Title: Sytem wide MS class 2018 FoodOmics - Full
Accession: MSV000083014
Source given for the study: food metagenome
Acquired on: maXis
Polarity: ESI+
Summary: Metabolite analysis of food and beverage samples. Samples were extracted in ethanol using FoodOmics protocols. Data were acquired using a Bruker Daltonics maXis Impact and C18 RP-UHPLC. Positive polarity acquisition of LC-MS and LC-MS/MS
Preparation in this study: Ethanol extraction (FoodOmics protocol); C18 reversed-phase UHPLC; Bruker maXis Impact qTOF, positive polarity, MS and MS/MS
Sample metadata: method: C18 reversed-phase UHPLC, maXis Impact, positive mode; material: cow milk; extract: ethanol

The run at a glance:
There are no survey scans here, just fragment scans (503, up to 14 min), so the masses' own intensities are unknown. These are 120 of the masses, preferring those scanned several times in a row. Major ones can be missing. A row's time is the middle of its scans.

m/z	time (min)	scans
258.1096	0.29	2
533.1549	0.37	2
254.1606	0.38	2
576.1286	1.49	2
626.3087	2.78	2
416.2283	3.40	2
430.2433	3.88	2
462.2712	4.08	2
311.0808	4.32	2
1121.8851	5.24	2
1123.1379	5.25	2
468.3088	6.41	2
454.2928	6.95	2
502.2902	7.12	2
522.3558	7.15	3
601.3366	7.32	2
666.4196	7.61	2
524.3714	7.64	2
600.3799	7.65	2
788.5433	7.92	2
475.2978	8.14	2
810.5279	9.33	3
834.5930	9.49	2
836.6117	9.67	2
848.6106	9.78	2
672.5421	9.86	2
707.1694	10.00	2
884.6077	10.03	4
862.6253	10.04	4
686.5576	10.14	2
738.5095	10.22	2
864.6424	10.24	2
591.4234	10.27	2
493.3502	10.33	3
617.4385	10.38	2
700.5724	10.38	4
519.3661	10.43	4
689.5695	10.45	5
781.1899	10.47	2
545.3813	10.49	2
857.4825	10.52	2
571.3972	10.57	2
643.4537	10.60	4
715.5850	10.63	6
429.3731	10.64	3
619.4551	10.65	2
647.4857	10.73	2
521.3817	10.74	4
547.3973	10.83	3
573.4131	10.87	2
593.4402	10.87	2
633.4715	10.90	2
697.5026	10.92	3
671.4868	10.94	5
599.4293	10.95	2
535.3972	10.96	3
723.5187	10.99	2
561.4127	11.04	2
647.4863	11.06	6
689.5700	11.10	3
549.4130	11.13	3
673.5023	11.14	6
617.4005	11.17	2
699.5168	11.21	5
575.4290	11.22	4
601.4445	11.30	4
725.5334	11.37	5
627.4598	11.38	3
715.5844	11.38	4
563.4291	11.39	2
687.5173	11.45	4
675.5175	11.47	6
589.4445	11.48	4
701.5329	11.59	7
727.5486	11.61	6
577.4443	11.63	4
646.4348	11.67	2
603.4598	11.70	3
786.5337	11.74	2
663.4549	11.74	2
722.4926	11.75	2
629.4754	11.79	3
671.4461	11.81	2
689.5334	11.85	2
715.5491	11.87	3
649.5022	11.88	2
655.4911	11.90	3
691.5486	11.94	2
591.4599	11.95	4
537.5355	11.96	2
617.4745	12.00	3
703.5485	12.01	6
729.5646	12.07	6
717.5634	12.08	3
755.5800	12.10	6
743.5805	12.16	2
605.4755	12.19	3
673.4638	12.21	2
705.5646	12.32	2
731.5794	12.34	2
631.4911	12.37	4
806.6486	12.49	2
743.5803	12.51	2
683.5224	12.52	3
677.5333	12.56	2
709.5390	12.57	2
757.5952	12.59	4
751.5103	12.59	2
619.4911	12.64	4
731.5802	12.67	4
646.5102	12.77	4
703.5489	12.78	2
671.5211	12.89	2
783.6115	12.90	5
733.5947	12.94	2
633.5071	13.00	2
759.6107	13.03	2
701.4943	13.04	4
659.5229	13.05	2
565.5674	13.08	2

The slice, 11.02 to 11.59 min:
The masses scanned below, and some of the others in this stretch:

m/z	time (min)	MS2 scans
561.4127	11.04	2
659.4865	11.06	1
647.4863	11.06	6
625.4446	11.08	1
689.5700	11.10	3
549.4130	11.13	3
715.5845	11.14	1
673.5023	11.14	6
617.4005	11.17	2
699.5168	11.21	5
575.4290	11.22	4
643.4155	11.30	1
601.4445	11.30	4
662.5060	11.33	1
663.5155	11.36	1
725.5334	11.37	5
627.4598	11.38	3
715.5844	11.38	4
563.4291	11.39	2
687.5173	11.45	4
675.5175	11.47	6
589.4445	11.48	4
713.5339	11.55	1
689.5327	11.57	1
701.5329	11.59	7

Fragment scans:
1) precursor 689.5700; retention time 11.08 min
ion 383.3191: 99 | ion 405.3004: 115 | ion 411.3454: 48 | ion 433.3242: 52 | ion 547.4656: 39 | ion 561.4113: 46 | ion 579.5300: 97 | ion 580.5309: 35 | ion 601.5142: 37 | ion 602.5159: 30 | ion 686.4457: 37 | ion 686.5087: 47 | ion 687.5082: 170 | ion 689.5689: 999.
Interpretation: Ion formula C41H78NaO6+; adduct and structure open.

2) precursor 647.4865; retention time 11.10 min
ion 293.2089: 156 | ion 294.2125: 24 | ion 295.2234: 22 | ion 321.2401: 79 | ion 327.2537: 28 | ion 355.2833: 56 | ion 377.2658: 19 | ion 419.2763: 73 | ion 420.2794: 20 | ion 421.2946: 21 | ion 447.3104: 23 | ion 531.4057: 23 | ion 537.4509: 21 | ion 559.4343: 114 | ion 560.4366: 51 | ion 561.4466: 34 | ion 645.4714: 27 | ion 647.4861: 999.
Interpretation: Tentative composition C37H68NaO7+.
Annotated peaks:
  293.2089: C16H30NaO3+
  295.2234: C16H32NaO3+
  327.2537: C19H35O4+
  355.2833: C21H39O4+
  377.2658: C21H38NaO4+
  419.2763: C23H40NaO5+
  421.2946: C25H41O5+
  537.4509: C33H61O5+
  561.4466: C33H62NaO5+ loss of C4H6O2
  647.4861: precursor

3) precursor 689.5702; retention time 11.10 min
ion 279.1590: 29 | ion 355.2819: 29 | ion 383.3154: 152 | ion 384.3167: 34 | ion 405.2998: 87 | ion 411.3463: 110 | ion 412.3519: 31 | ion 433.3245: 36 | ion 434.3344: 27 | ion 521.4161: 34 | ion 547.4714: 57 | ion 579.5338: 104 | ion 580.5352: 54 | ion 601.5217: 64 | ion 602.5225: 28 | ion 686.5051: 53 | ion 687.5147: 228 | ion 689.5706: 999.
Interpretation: Ion formula C41H78NaO6+; adduct and structure open. A better scan would help confirm this.

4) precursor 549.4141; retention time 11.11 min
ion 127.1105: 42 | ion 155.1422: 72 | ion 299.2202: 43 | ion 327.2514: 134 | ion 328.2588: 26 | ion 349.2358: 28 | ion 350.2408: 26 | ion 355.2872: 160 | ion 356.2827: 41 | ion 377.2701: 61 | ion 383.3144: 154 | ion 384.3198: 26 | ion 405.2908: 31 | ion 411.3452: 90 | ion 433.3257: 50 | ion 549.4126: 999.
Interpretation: Tentative composition C31H58NaO6+. Estimated probability 0.81.
Annotated peaks:
  155.1422: C10H19O+
  349.2358: C19H34NaO4+
  433.3257: C25H46NaO4+
  549.4126: precursor

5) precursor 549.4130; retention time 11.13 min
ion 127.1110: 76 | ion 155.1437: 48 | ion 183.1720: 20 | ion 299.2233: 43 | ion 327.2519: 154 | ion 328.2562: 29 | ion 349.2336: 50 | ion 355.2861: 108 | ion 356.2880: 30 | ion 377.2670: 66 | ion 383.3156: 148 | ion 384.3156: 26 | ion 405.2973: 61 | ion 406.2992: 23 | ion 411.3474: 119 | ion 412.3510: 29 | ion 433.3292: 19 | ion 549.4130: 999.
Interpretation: Tentative composition C31H58NaO6+.
Annotated peaks:
  127.1110: C8H15O+
  155.1437: C10H19O+
  327.2519: C19H35O4+
  349.2336: C19H34NaO4+
  377.2670: C21H38NaO4+
  383.3156: C23H43O4+
  405.2973: C23H42NaO4+
  411.3474: C25H47O4+
  433.3292: C25H46NaO4+
  549.4130: precursor

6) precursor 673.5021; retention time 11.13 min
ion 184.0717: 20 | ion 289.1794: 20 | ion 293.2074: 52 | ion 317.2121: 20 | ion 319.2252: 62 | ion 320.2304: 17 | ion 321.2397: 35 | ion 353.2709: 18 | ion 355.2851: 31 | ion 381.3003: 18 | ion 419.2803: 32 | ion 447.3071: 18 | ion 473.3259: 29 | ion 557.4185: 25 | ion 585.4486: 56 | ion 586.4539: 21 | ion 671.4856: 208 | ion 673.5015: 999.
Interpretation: Tentative composition C39H70NaO7+. A better scan would help confirm this. Estimated probability 0.72.
Annotated peaks:
  289.1794: C18H25O3+
  293.2074: C16H30NaO3+
  317.2121: C20H29O3+
  321.2397: C18H34NaO3+
  355.2851: C21H39O4+
  381.3003: C23H41O4+
  419.2803: C25H39O5+
  447.3071: C25H44NaO5+
  557.4185: C33H58NaO5+
  673.5015: precursor

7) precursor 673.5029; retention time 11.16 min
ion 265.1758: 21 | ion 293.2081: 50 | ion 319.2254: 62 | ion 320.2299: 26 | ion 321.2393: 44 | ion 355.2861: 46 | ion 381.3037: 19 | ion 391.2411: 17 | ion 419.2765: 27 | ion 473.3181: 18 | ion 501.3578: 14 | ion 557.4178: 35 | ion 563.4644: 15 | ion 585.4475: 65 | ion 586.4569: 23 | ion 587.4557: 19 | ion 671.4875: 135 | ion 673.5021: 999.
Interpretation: Tentative composition C39H70NaO7+. A better scan would help confirm this. Estimated probability 0.74.
Annotated peaks:
  265.1758: C14H26NaO3+
  293.2081: C16H30NaO3+
  321.2393: C18H34NaO3+
  557.4178: C33H58NaO5+
  673.5021: precursor

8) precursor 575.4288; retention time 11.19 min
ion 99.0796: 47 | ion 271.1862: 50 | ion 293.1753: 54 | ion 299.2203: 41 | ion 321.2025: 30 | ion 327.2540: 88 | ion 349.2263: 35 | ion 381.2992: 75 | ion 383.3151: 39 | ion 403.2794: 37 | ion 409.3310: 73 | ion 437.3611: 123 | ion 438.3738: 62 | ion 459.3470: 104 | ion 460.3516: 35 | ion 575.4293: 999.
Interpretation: C33H60NaO6+; most likely C33H60O6 as [M+Na]+. No structure assigned. A better scan would help confirm this. Estimated probability 0.92.
Annotated peaks:
  99.0796: C6H11O+
  271.1862: C13H28NaO4+
  293.1753: C17H25O4+
  321.2025: C17H30NaO4+
  327.2540: C19H35O4+
  381.2992: C23H41O4+
  383.3151: C23H43O4+
  403.2794: C23H40NaO4+
  409.3310: C25H45O4+
  575.4293: precursor

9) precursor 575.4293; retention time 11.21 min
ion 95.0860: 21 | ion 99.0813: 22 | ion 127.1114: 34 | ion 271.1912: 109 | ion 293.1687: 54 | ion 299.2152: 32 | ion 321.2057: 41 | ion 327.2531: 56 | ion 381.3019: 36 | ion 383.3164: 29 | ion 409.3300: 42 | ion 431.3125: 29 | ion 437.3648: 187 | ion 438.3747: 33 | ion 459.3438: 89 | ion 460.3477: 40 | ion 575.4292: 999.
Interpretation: Ion formula C33H60NaO6+; adduct and structure open. A better scan would help confirm this. Estimated probability 0.98.
Annotated peaks:
  95.0860: C7H11+
  127.1114: C8H15O+
  271.1912: C15H27O4+
  321.2057: C19H29O4+
  327.2531: C19H35O4+
  383.3164: C23H43O4+
  431.3125: C25H44NaO4+
  459.3438: C27H48NaO4+
  575.4292: precursor

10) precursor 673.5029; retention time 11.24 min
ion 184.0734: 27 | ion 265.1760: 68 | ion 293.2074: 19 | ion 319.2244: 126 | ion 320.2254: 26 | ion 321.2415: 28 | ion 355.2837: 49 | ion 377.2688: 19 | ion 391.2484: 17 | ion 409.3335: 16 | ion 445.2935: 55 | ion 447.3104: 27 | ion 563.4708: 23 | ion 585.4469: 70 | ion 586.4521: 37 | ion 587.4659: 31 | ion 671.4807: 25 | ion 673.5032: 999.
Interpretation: Tentative composition C39H70NaO7+.
Annotated peaks:
  265.1760: C14H26NaO3+
  293.2074: C16H30NaO3+
  319.2244: C18H32NaO3+
  321.2415: C20H33O3+
  355.2837: C21H39O4+
  377.2688: C23H37O4+
  391.2484: C23H35O5+
  445.2935: C25H42NaO5+
  447.3104: C27H43O5+
  585.4469: C35H62NaO5+ loss of C4H8O2
  673.5032: precursor

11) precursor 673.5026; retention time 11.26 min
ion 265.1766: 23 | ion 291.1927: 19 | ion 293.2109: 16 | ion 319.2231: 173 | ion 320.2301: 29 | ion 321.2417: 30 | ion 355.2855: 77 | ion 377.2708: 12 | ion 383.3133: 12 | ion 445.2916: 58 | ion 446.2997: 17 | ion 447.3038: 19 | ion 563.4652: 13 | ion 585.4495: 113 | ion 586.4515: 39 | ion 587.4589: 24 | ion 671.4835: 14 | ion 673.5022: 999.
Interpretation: Tentative composition C39H70NaO7+.
Annotated peaks:
  265.1766: C14H26NaO3+
  291.1927: C16H28NaO3+
  293.2109: C18H29O3+
  319.2231: C18H32NaO3+
  321.2417: C20H33O3+
  355.2855: C21H39O4+
  445.2916: C25H42NaO5+
  673.5022: precursor

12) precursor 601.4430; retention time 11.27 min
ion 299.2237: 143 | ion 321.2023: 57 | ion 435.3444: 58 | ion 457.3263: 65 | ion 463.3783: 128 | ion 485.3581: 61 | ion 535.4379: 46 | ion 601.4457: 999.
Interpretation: Ion formula C35H62NaO6+; adduct and structure open. Estimated probability 0.95. Class: Glycerolipids. A better scan would help confirm this.
Annotated peaks:
  321.2023: C17H30NaO4+
  457.3263: C27H46NaO4+
  463.3783: C29H51O4+
  485.3581: C29H50NaO4+
  601.4457: precursor

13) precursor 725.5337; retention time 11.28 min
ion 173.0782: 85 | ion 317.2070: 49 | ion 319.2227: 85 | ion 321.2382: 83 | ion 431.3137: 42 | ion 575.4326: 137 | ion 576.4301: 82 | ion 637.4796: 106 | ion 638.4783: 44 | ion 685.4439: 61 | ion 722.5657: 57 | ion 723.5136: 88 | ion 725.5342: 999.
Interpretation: Tentative composition C43H74NaO7+. A better scan would help confirm this. Estimated probability 0.71.
Annotated peaks:
  173.0782: C6H14NaO4+
  317.2070: C18H30NaO3+
  319.2227: C18H32NaO3+
  321.2382: C18H34NaO3+
  575.4326: C35H59O6+
  725.5342: precursor

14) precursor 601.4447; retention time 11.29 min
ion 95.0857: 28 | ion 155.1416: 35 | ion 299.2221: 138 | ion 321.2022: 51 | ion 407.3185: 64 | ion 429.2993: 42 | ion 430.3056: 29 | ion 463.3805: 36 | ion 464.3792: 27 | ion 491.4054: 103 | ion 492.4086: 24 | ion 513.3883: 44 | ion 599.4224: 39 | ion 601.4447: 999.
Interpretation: Tentative composition C35H62NaO6+.
Annotated peaks:
  95.0857: C7H11+
  299.2221: C17H31O4+
  321.2022: C17H30NaO4+
  430.3056: C25H43NaO4+•
  491.4054: C29H56NaO4+
  513.3883: C31H54NaO4+ loss of C4H8O2
  601.4447: precursor

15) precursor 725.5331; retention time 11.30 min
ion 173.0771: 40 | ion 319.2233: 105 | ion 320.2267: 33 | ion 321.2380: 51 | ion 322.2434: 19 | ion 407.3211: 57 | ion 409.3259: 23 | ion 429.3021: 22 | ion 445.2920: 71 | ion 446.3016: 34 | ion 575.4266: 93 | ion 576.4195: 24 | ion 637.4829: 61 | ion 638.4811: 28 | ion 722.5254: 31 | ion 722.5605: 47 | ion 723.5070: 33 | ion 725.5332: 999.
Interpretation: Tentative composition C43H74NaO7+. A better scan would help confirm this. Estimated probability 0.72.
Annotated peaks:
  319.2233: C18H32NaO3+
  321.2380: C18H34NaO3+
  409.3259: C23H46NaO4+
  637.4829: C41H65O5+
  725.5332: precursor

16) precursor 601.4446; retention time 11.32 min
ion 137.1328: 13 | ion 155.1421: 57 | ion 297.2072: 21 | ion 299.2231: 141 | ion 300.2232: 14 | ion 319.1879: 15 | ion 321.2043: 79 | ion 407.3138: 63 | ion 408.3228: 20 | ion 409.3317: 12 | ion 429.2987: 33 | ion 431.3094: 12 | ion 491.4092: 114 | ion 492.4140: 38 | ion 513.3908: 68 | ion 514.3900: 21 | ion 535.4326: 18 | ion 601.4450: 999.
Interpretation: Ion formula C35H62NaO6+; adduct and structure open. Estimated probability 0.98.
Annotated peaks:
  137.1328: C10H17+
  155.1421: C10H19O+
  319.1879: C17H28NaO4+
  408.3228: C25H44O4+•
  409.3317: C25H45O4+
  429.2987: C25H42NaO4+
  491.4092: C31H55O4+
  601.4450: precursor

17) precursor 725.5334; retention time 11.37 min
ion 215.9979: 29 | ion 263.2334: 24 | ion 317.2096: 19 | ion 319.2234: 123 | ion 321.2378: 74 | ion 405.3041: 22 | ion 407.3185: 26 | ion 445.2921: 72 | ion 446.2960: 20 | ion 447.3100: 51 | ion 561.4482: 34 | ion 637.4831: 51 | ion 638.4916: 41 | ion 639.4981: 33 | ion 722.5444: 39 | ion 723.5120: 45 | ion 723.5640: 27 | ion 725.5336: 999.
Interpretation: Tentative composition C43H74NaO7+. A better scan would help confirm this. Estimated probability 0.71.
Annotated peaks:
  263.2334: C16H32NaO+
  319.2234: C18H32NaO3+
  321.2378: C18H34NaO3+
  447.3100: C27H43O5+
  637.4831: C41H65O5+
  638.4916: C41H66O5+•
  725.5336: precursor

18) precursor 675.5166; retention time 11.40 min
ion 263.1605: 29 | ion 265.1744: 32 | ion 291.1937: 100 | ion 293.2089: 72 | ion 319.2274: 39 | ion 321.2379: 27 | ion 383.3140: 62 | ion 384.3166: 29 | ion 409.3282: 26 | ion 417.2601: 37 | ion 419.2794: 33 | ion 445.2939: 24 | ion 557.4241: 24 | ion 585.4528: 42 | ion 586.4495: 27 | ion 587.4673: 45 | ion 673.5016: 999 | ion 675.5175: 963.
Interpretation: Tentative composition C39H72NaO7+. A better scan would help confirm this.

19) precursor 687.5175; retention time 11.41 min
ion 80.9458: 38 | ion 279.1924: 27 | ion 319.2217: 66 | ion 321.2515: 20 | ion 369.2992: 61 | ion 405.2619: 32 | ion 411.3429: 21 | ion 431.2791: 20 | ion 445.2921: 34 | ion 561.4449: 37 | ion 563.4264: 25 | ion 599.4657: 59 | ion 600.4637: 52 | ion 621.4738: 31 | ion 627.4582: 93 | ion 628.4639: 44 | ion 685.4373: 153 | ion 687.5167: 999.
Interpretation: Tentative composition C40H72NaO7+. Estimated probability 0.71.
Annotated peaks:
  279.1924: C15H28NaO3+
  369.2992: C22H41O4+
  411.3429: C23H48NaO4+
  445.2921: C25H42NaO5+
  561.4449: C33H62NaO5+
  563.4264: C32H60NaO6+
  621.4738: C37H65O7+ loss of C3H7Na
  627.4582: C37H64NaO6+ loss of C3H8O
  687.5167: precursor

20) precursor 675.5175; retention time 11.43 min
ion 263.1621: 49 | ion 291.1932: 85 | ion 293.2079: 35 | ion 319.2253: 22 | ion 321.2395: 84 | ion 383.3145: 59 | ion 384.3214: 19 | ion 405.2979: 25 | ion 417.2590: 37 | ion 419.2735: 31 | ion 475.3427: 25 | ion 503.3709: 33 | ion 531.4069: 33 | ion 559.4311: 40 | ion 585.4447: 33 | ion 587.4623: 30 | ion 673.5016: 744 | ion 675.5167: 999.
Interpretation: Tentative composition C39H72NaO7+. A better scan would help confirm this.

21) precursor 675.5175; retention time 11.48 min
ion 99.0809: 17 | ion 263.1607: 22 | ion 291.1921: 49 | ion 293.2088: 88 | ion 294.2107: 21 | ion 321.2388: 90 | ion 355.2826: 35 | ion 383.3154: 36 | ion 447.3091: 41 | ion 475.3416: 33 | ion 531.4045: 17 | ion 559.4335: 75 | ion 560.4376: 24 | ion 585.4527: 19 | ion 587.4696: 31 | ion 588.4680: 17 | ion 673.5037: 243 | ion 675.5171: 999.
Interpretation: Ion formula C39H72NaO7+; adduct and structure open. Estimated probability 0.91.
Annotated peaks:
  99.0809: C6H11O+
  263.1607: C14H24NaO3+
  291.1921: C16H28NaO3+
  293.2088: C16H30NaO3+
  321.2388: C18H34NaO3+
  383.3154: C23H43O4+
  447.3091: C25H44NaO5+
  559.4335: C33H60NaO5+
  675.5171: precursor

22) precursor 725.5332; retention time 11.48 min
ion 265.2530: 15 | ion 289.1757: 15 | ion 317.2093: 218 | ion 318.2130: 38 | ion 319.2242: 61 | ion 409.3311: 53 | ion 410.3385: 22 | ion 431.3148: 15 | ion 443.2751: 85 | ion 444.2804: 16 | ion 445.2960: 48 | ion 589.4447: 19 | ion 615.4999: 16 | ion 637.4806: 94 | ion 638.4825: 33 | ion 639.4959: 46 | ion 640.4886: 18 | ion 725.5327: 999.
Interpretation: C43H74NaO7+; most likely C43H74O7 as [M+Na]+. No structure assigned. Estimated probability 0.72.
Annotated peaks:
  265.2530: C18H33O+
  289.1757: C16H26NaO3+
  319.2242: C18H32NaO3+
  409.3311: C25H45O4+
  431.3148: C27H43O4+
  443.2751: C25H40NaO5+
  445.2960: C27H41O5+
  615.4999: C39H67O5+
  725.5327: precursor

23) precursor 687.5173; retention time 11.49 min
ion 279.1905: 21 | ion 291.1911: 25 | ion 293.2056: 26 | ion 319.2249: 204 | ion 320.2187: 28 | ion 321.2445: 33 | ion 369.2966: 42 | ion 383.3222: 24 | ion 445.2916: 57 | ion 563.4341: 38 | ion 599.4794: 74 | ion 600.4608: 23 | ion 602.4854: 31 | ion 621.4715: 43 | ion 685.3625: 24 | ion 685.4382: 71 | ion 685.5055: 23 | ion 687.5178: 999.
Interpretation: Tentative composition C40H72NaO7+.
Annotated peaks:
  291.1911: C16H28NaO3+
  369.2966: C20H42NaO4+
  445.2916: C25H42NaO5+
  687.5178: precursor

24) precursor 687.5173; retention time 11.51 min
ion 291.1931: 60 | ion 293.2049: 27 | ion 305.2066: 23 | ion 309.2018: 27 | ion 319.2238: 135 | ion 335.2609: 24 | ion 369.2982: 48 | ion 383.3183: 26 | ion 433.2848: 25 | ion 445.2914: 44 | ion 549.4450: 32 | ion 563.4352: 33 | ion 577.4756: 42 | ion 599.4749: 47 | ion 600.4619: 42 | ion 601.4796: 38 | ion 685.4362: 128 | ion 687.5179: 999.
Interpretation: Tentative composition C40H72NaO7+.
Annotated peaks:
  291.1931: C16H28NaO3+
  305.2066: C17H30NaO3+
  309.2018: C16H30NaO4+
  319.2238: C18H32NaO3+
  445.2914: C25H42NaO5+
  549.4450: C32H62NaO5+
  687.5179: precursor

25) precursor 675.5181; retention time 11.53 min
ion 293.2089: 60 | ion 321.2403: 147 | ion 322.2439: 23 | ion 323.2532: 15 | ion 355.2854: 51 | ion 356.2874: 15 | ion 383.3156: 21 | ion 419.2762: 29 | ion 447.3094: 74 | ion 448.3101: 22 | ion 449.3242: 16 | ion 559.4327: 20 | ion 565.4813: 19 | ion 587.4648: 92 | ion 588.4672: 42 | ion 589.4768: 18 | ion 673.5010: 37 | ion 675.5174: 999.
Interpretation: Tentative composition C39H72NaO7+.
Annotated peaks:
  293.2089: C16H30NaO3+
  355.2854: C21H39O4+
  383.3156: C23H43O4+
  419.2762: C23H40NaO5+
  447.3094: C25H44NaO5+
  559.4327: C33H60NaO5+
  589.4768: C35H66NaO5+ loss of C4H6O2
  675.5174: precursor

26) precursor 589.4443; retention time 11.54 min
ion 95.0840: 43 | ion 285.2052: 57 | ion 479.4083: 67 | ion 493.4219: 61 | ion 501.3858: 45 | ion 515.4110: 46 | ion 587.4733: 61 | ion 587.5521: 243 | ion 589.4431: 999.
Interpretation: Tentative composition C34H62NaO6+.

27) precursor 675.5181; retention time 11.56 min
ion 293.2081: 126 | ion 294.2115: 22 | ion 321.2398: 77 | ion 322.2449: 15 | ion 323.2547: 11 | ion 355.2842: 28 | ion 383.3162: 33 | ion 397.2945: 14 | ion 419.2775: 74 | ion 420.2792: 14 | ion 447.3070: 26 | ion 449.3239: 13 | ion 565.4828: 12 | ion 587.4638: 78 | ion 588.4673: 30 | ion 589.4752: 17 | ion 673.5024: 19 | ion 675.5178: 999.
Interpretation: Tentative composition C39H72NaO7+.
Annotated peaks:
  293.2081: C16H30NaO3+
  321.2398: C18H34NaO3+
  323.2547: C18H36NaO3+
  355.2842: C21H39O4+
  383.3162: C23H43O4+
  397.2945: C23H41O5+
  419.2775: C23H40NaO5+
  447.3070: C25H44NaO5+
  565.4828: C35H65O5+
  675.5178: precursor

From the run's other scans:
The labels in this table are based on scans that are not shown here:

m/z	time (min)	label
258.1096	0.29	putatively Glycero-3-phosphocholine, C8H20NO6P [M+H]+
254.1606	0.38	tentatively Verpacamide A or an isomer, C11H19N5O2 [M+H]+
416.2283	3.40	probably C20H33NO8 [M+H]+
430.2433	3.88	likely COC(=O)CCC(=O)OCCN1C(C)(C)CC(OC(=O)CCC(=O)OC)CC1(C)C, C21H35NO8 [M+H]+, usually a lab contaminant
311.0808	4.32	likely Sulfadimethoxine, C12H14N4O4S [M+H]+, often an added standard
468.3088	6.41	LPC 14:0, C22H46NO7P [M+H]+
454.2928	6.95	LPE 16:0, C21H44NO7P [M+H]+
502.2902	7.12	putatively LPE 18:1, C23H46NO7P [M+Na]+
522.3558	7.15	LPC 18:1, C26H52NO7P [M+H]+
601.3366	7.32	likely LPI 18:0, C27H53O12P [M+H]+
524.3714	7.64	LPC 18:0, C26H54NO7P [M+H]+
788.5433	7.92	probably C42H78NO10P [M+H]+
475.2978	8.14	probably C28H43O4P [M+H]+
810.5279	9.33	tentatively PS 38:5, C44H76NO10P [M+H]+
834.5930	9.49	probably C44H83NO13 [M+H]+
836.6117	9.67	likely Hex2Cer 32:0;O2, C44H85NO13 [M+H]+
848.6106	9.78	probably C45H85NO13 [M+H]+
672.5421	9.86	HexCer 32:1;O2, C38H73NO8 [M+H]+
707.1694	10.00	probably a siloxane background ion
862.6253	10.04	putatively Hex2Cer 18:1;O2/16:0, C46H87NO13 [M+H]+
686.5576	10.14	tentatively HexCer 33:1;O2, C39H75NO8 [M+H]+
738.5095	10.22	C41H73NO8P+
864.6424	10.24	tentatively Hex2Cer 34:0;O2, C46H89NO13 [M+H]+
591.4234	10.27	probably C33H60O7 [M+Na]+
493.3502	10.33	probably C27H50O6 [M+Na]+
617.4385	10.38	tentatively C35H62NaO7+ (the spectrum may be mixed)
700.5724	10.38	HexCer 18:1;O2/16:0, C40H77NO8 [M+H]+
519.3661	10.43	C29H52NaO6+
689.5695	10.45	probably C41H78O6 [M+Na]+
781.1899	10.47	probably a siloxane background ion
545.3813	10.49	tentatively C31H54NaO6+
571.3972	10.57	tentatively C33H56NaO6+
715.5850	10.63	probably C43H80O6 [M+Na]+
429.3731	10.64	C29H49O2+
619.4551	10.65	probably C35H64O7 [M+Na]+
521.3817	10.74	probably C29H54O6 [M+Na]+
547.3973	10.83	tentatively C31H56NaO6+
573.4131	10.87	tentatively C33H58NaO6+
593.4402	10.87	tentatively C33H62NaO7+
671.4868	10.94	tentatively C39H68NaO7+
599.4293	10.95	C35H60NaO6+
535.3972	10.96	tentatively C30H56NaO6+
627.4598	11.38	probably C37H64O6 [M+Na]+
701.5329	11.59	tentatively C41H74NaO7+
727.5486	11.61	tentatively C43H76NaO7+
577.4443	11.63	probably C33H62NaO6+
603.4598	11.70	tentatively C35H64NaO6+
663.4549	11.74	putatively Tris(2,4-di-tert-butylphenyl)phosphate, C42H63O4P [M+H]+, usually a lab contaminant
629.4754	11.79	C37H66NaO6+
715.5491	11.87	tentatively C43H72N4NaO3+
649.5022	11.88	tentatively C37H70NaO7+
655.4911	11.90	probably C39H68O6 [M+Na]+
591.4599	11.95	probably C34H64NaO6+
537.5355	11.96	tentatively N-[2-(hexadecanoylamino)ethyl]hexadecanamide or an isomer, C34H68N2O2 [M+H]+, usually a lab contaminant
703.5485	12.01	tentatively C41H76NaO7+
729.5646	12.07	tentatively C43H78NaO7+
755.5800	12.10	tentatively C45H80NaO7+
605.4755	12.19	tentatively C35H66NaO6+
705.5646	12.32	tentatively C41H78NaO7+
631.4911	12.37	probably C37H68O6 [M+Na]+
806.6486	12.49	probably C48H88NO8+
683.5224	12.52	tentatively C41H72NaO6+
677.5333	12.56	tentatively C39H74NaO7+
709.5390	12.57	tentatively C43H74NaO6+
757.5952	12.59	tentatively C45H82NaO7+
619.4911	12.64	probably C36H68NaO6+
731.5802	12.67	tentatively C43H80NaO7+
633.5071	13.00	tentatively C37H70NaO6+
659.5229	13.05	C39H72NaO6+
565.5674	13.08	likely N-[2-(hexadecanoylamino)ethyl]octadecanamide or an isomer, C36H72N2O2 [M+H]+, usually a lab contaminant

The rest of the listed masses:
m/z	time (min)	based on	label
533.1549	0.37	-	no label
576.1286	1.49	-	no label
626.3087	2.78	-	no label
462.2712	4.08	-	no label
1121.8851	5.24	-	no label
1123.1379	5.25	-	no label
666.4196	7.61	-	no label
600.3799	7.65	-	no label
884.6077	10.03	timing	probably [M+Na]+ of the molecule that gives 862.6253 (putatively Hex2Cer 18:1;O2/16:0)
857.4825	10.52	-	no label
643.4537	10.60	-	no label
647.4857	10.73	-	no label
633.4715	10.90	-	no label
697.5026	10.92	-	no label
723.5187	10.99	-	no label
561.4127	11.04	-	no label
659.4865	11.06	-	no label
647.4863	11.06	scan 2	tentatively C37H68NaO7+
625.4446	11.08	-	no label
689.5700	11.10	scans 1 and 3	probably C41H78NaO6+
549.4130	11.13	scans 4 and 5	tentatively C31H58NaO6+
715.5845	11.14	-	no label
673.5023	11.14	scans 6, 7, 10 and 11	tentatively C39H70NaO7+
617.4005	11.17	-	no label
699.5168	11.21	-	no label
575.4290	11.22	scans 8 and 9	probably C33H60O6 [M+Na]+
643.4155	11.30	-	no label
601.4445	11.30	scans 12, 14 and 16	probably C35H62NaO6+
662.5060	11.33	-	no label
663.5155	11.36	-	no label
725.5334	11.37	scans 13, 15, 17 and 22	probably C43H74O7 [M+Na]+
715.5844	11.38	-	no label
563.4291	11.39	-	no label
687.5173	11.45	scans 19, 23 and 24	tentatively C40H72NaO7+
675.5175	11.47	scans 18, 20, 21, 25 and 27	tentatively C39H72NaO7+
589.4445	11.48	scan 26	tentatively C34H62NaO6+
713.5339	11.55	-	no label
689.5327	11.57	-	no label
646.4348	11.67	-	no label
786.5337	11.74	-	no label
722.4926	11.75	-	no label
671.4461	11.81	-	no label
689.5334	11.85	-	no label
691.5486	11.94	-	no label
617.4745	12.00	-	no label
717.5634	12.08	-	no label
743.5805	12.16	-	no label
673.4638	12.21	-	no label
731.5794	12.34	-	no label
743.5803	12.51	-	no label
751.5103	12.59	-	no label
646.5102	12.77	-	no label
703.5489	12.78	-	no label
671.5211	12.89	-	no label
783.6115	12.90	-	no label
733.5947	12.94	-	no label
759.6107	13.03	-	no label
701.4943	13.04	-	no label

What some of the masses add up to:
- At 10.04 min, 2 masses probably come from one molecule, putatively Hex2Cer 18:1;O2/16:0 (C46H87NO13): 862.6253 [M+H]+ and 884.6077 [M+Na]+.